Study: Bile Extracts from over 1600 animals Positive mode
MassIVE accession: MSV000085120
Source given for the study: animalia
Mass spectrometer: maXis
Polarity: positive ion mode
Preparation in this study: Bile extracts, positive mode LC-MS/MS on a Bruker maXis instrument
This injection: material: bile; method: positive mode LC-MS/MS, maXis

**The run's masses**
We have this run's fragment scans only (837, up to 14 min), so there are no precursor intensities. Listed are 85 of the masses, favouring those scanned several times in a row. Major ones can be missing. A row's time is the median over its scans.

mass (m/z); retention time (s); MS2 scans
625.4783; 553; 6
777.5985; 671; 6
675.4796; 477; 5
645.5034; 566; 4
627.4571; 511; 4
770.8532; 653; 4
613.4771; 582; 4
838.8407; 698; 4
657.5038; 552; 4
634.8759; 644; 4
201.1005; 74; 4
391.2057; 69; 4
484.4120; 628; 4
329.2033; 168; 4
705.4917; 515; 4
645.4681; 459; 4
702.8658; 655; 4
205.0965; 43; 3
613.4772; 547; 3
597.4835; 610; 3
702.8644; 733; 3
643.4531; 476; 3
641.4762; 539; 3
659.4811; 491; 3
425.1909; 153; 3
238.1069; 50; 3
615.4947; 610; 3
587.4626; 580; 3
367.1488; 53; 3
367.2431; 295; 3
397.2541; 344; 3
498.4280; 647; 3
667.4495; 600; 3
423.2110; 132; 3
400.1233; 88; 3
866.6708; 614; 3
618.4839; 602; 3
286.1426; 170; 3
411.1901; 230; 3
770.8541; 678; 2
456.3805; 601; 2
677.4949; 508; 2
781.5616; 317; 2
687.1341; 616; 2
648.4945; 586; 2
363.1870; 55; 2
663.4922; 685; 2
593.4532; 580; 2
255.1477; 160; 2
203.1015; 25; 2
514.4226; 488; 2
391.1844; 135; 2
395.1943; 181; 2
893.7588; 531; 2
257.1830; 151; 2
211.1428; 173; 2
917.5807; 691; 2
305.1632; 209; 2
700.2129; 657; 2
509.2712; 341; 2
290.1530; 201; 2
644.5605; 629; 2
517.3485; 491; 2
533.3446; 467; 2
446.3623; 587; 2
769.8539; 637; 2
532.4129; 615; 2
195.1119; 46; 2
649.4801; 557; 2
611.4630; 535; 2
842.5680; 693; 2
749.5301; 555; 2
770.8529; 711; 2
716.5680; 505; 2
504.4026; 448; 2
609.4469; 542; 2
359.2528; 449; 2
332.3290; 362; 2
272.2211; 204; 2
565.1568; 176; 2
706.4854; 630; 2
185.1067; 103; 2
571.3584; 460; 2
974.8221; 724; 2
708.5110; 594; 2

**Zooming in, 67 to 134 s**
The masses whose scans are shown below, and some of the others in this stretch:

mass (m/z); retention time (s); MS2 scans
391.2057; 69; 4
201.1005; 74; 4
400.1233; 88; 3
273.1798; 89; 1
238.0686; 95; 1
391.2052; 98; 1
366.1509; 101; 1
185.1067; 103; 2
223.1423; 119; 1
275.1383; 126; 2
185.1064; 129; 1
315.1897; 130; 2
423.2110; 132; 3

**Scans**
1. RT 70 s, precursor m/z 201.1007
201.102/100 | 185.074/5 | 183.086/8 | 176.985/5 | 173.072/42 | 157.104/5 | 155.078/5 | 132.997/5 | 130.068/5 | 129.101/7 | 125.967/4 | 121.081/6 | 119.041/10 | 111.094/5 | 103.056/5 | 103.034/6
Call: Tentative composition C12H13N2O+. This scan alone may not settle the call.

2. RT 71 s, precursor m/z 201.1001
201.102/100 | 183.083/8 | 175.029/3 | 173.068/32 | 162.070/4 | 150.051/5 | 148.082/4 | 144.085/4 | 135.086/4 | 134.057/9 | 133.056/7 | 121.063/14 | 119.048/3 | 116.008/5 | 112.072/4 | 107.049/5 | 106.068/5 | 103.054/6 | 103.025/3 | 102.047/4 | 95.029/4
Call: Tentative composition C12H13N2O+. This scan alone may not settle the call.

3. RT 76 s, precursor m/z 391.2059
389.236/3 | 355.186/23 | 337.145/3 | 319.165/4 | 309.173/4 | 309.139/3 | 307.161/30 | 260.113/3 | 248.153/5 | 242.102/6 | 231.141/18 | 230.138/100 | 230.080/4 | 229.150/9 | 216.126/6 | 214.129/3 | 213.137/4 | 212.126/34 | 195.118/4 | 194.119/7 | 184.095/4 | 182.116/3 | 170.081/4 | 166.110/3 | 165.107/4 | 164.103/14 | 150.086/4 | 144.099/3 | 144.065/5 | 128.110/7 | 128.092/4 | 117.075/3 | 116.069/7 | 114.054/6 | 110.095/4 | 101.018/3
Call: Ion C17H31N2O8+, likely [M+H]+ of C17H30N2O8; structure open. Confidence 0.90.
Assigned peaks:
m/z 355.186 C17H27N2O6+
m/z 307.161 C16H23N2O4+
m/z 242.102 C11H16NO5+
m/z 230.138 C11H20NO4+
m/z 213.137 C14H17N2+
m/z 212.126 C11H18NO3+
m/z 170.081 C8H12NO3+
m/z 144.065 C6H10NO3+
m/z 116.069 C5H10NO2+
m/z 114.054 C5H8NO2+
Chance of each structure for C17H30N2O8 [M+H]+:
CC(C)CC(NCC(=O)C(O)C(O)C(O)CO)C(=O)N1CCCC1C(=O)O (in silico), p=17%
CCC(C)C(NCC(=O)C(O)C(O)C(O)CO)C(=O)N1CCCC1C(=O)O (in silico), p=3%
none of these, p=80%

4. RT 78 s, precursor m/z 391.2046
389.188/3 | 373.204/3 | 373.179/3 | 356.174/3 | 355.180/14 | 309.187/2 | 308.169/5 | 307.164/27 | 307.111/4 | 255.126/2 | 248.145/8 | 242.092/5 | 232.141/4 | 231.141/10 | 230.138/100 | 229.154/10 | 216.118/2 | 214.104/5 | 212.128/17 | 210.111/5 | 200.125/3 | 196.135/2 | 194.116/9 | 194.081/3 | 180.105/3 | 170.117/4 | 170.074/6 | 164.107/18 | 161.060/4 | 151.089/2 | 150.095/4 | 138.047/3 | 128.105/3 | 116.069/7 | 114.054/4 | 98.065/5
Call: Ion C17H31N2O8+, likely [M+H]+ of C17H30N2O8; structure open. Confidence 0.89. Class: Carboxylic acids and derivatives.
Assigned peaks:
m/z 307.164 C16H23N2O4+
m/z 307.111 C11H19N2O8+
m/z 248.145 C11H22NO5+
m/z 230.138 C11H20NO4+
m/z 229.154 C11H21N2O3+
m/z 214.104 C10H16NO4+
m/z 212.128 C11H18NO3+
m/z 210.111 C11H16NO3+
m/z 194.116 C11H16NO2+
m/z 164.107 C10H14NO+
m/z 161.060 C10H9O2+
m/z 116.069 C5H10NO2+
Chance of each structure for C17H30N2O8 [M+H]+:
CC(C)CC(NCC(=O)C(O)C(O)C(O)CO)C(=O)N1CCCC1C(=O)O (in silico), p=17%
CCC(C)C(NCC(=O)C(O)C(O)C(O)CO)C(=O)N1CCCC1C(=O)O (in silico), p=3%
none of these, p=80%

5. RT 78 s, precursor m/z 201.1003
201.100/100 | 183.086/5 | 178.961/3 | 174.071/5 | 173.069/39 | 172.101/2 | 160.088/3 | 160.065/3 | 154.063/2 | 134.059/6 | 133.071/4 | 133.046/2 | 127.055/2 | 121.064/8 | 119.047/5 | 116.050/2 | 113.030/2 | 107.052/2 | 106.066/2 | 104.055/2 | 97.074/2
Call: Ion C12H13N2O+, likely [M+H]+ of C12H12N2O; structure open. This scan alone may not settle the call. Confidence 0.83.
Assigned peaks:
m/z 201.100 precursor
m/z 173.069 C10H9N2O+
m/z 154.063 C11H8N+
m/z 134.059 C8H8NO+
m/z 121.064 C8H9O+
m/z 119.047 C8H7O+
m/z 116.050 C8H6N+
Chance of each structure for C12H12N2O [M+H]+:
4-(6,7-dihydro-5H-pyrrolo[1,2-a]imidazol-3-yl)phenol, Oc1ccc(-c2cnc3n2CCC3)cc1, p=36%
3-(6,7-dihydro-5H-pyrrolo[1,2-a]imidazol-3-yl)phenol, Oc1cccc(-c2cnc3n2CCC3)c1, p=17%
4-(6,7-dihydro-5H-pyrrolo[1,2-a]imidazol-2-yl)phenol, Oc1ccc(-c2cn3c(n2)CCC3)cc1, p=5%
none of these, p=42%

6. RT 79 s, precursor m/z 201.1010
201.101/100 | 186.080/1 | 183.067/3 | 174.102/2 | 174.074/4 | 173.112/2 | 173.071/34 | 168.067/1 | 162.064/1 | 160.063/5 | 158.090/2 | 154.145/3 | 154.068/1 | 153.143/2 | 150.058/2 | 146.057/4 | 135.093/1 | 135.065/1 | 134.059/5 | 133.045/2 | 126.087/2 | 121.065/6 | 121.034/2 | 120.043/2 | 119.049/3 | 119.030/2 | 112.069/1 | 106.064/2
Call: Tentative composition C12H13N2O+. Confidence 0.57.
Assigned peaks:
m/z 201.101 precursor
m/z 173.071 C10H9N2O+
m/z 134.059 C8H8NO+
m/z 121.065 C8H9O+
m/z 120.043 C7H6NO+
m/z 119.049 C8H7O+
m/z 106.064 C7H8N+

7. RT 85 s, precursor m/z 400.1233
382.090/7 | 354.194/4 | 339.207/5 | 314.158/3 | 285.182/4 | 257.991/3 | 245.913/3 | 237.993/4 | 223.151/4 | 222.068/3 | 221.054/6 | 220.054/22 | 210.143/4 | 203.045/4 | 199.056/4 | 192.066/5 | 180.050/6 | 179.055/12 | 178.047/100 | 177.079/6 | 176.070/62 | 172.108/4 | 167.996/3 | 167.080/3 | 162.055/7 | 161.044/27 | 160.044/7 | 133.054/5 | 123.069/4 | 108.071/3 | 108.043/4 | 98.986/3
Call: Tentative composition C17H22NO10+. Confidence 0.64.
Assigned peaks:
m/z 192.066 C10H10NO3+
m/z 179.055 C6H11O6+
m/z 176.070 C10H10NO2+
m/z 161.044 C6H9O5+

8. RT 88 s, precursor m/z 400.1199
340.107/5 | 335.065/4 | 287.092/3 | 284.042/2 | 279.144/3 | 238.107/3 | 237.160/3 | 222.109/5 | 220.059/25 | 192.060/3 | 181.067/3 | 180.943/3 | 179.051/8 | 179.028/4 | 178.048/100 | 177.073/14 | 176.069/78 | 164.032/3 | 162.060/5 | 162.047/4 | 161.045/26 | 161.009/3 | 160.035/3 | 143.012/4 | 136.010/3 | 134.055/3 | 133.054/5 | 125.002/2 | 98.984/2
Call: Tentative composition C17H22NO10+. Confidence 0.64.
Assigned peaks:
m/z 222.109 C12H16NO3+
m/z 220.059 C11H10NO4+
m/z 178.048 C9H8NO3+
m/z 176.069 C10H10NO2+
m/z 161.045 C6H9O5+

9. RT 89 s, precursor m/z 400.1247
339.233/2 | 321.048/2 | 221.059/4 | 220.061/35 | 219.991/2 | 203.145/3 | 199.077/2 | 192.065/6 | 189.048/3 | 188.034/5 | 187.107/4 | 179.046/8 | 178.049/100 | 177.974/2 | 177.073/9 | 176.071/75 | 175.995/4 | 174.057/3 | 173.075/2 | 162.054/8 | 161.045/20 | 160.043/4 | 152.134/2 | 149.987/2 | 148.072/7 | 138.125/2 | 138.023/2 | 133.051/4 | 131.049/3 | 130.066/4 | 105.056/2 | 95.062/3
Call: Tentative composition C17H22NO10+. Confidence 0.64.
Assigned peaks:
m/z 220.061 C11H10NO4+
m/z 192.065 C10H10NO3+
m/z 188.034 C10H6NO3+
m/z 178.049 C9H8NO3+
m/z 176.071 C10H10NO2+
m/z 162.054 C9H8NO2+

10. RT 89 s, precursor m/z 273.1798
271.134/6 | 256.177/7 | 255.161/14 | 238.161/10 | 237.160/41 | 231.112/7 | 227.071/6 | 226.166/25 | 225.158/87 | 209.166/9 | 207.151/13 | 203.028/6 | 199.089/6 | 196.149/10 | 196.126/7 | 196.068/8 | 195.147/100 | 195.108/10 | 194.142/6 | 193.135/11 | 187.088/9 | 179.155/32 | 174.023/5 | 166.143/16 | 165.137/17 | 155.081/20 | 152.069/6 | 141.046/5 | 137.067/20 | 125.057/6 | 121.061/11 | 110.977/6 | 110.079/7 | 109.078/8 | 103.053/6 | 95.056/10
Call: Tentative formulas, best first: C13H25N2O4+ 0.37. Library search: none.

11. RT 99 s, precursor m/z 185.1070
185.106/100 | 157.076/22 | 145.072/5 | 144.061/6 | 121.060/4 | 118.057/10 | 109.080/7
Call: Tentative composition C12H13N2+.

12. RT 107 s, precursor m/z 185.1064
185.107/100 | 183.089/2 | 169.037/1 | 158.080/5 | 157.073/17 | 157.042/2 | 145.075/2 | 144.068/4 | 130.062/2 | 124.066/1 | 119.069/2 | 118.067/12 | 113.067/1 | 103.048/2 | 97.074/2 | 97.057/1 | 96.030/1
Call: Composition C12H13N2+; not identified further. This scan alone may not settle the call.

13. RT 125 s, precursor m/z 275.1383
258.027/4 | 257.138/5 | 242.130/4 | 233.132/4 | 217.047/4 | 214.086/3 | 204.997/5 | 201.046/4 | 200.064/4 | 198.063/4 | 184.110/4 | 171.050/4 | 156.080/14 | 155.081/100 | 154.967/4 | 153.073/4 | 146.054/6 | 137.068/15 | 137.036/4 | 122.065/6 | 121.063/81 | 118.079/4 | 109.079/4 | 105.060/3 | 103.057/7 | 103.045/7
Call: Tentative composition C13H20N2NaO3+. This ion alone may not settle the call. Confidence 0.57.
Assigned peaks:
m/z 171.050 C8H8N2NaO+
m/z 156.080 C11H10N+
m/z 137.068 C5H10N2NaO+
m/z 121.063 C8H9O+

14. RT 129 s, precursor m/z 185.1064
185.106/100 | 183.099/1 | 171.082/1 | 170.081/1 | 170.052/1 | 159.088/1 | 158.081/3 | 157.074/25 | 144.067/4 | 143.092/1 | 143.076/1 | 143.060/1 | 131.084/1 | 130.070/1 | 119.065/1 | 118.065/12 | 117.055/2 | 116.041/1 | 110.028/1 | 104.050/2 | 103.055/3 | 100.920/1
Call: Ion C12H13N2+, likely [M+H]+ of C12H12N2; structure open. Confidence 0.94.
Assigned peaks:
m/z 185.106 precursor
m/z 157.074 C10H9N2+
m/z 118.065 C8H8N+
m/z 104.050 C7H6N+
m/z 103.055 C8H7+
Chance of each structure:
2-phenyl-1,5,6,7-tetrahydropyrrolo[1,2-a]imidazol-4-ium, c1ccc(-c2c[n+]3c([nH]2)CCC3)cc1 as [M+H]+, p=12%
5-phenyl-2-prop-2-enyl-1H-imidazole, C=CCc1ncc(-c2ccccc2)[nH]1 as [M+H]+, p=4%
none of these, p=84%

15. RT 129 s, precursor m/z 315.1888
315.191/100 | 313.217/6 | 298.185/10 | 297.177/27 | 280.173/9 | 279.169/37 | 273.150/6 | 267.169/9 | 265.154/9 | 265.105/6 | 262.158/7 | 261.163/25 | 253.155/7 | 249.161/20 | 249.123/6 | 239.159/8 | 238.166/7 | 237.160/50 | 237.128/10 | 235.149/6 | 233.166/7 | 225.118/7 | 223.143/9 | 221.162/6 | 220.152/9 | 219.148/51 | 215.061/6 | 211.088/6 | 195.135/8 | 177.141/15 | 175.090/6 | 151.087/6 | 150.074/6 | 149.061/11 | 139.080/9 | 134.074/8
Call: Ion C15H27N2O5+, likely [M+H]+ of C15H26N2O5; structure open. Confidence 0.86.
Assigned peaks:
m/z 315.191 precursor
m/z 297.177 C15H25N2O4+
m/z 279.169 C15H23N2O3+
m/z 267.169 C14H23N2O3+
m/z 265.154 C14H21N2O3+
m/z 253.155 C13H21N2O3+
m/z 249.123 C13H17N2O3+
m/z 239.159 C9H23N2O5+
m/z 237.160 C13H21N2O2+
m/z 223.143 C12H19N2O2+
m/z 221.162 C13H21N2O+
m/z 219.148 C13H19N2O+
m/z 195.135 C12H19O2+
m/z 151.087 C8H11N2O+
m/z 150.074 C5H12NO4+

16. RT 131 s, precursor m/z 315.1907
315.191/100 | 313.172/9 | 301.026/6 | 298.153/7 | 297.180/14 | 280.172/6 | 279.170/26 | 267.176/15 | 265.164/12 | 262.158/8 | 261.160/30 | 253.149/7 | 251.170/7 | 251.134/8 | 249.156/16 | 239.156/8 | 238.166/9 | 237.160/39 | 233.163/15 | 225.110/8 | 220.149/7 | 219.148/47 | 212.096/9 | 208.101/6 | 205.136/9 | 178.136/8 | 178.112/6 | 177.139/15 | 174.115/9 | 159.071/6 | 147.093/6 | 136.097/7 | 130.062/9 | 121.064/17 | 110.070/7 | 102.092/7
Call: Ion C15H27N2O5+, likely [M+H]+ of C15H26N2O5; structure open. This scan alone may not settle the call. Confidence 0.85.
Assigned peaks:
m/z 315.191 precursor
m/z 297.180 C15H25N2O4+
m/z 279.170 C15H23N2O3+
m/z 261.160 C15H21N2O2+
m/z 237.160 C13H21N2O2+
m/z 233.163 C14H21N2O+
m/z 225.110 C12H17O4+
m/z 219.148 C13H19N2O+
m/z 177.139 C11H17N2+
m/z 136.097 C5H14NO3+
m/z 121.064 C8H9O+
m/z 102.092 C5H12NO+

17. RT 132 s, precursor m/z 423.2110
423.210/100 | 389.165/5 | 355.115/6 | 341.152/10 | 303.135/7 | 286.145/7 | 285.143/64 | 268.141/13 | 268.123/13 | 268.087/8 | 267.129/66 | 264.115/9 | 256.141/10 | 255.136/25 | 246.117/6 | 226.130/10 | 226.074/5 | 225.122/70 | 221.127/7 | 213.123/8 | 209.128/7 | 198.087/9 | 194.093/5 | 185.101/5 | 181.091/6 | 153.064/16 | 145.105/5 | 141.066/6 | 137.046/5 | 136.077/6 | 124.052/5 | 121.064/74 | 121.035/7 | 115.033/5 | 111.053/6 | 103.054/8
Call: Fragments with one fitting formula: 103.054 C8H7+. Tentative formulas, best first: C21H31N2O7+ 0.21. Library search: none.

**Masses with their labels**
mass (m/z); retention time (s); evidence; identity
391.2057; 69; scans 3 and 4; probably C17H30N2O8 [M+H]+
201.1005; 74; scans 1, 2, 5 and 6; probably C12H12N2O [M+H]+
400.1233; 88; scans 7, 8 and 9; tentatively C17H22NO10+
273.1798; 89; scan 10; not assigned
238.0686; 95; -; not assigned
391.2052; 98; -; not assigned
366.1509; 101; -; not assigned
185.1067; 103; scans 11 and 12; tentatively C12H13N2+
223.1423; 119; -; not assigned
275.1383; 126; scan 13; tentatively C13H20N2NaO3+
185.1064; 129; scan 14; probably C12H12N2 [M+H]+
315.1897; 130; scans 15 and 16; probably C15H26N2O5 [M+H]+
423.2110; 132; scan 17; not assigned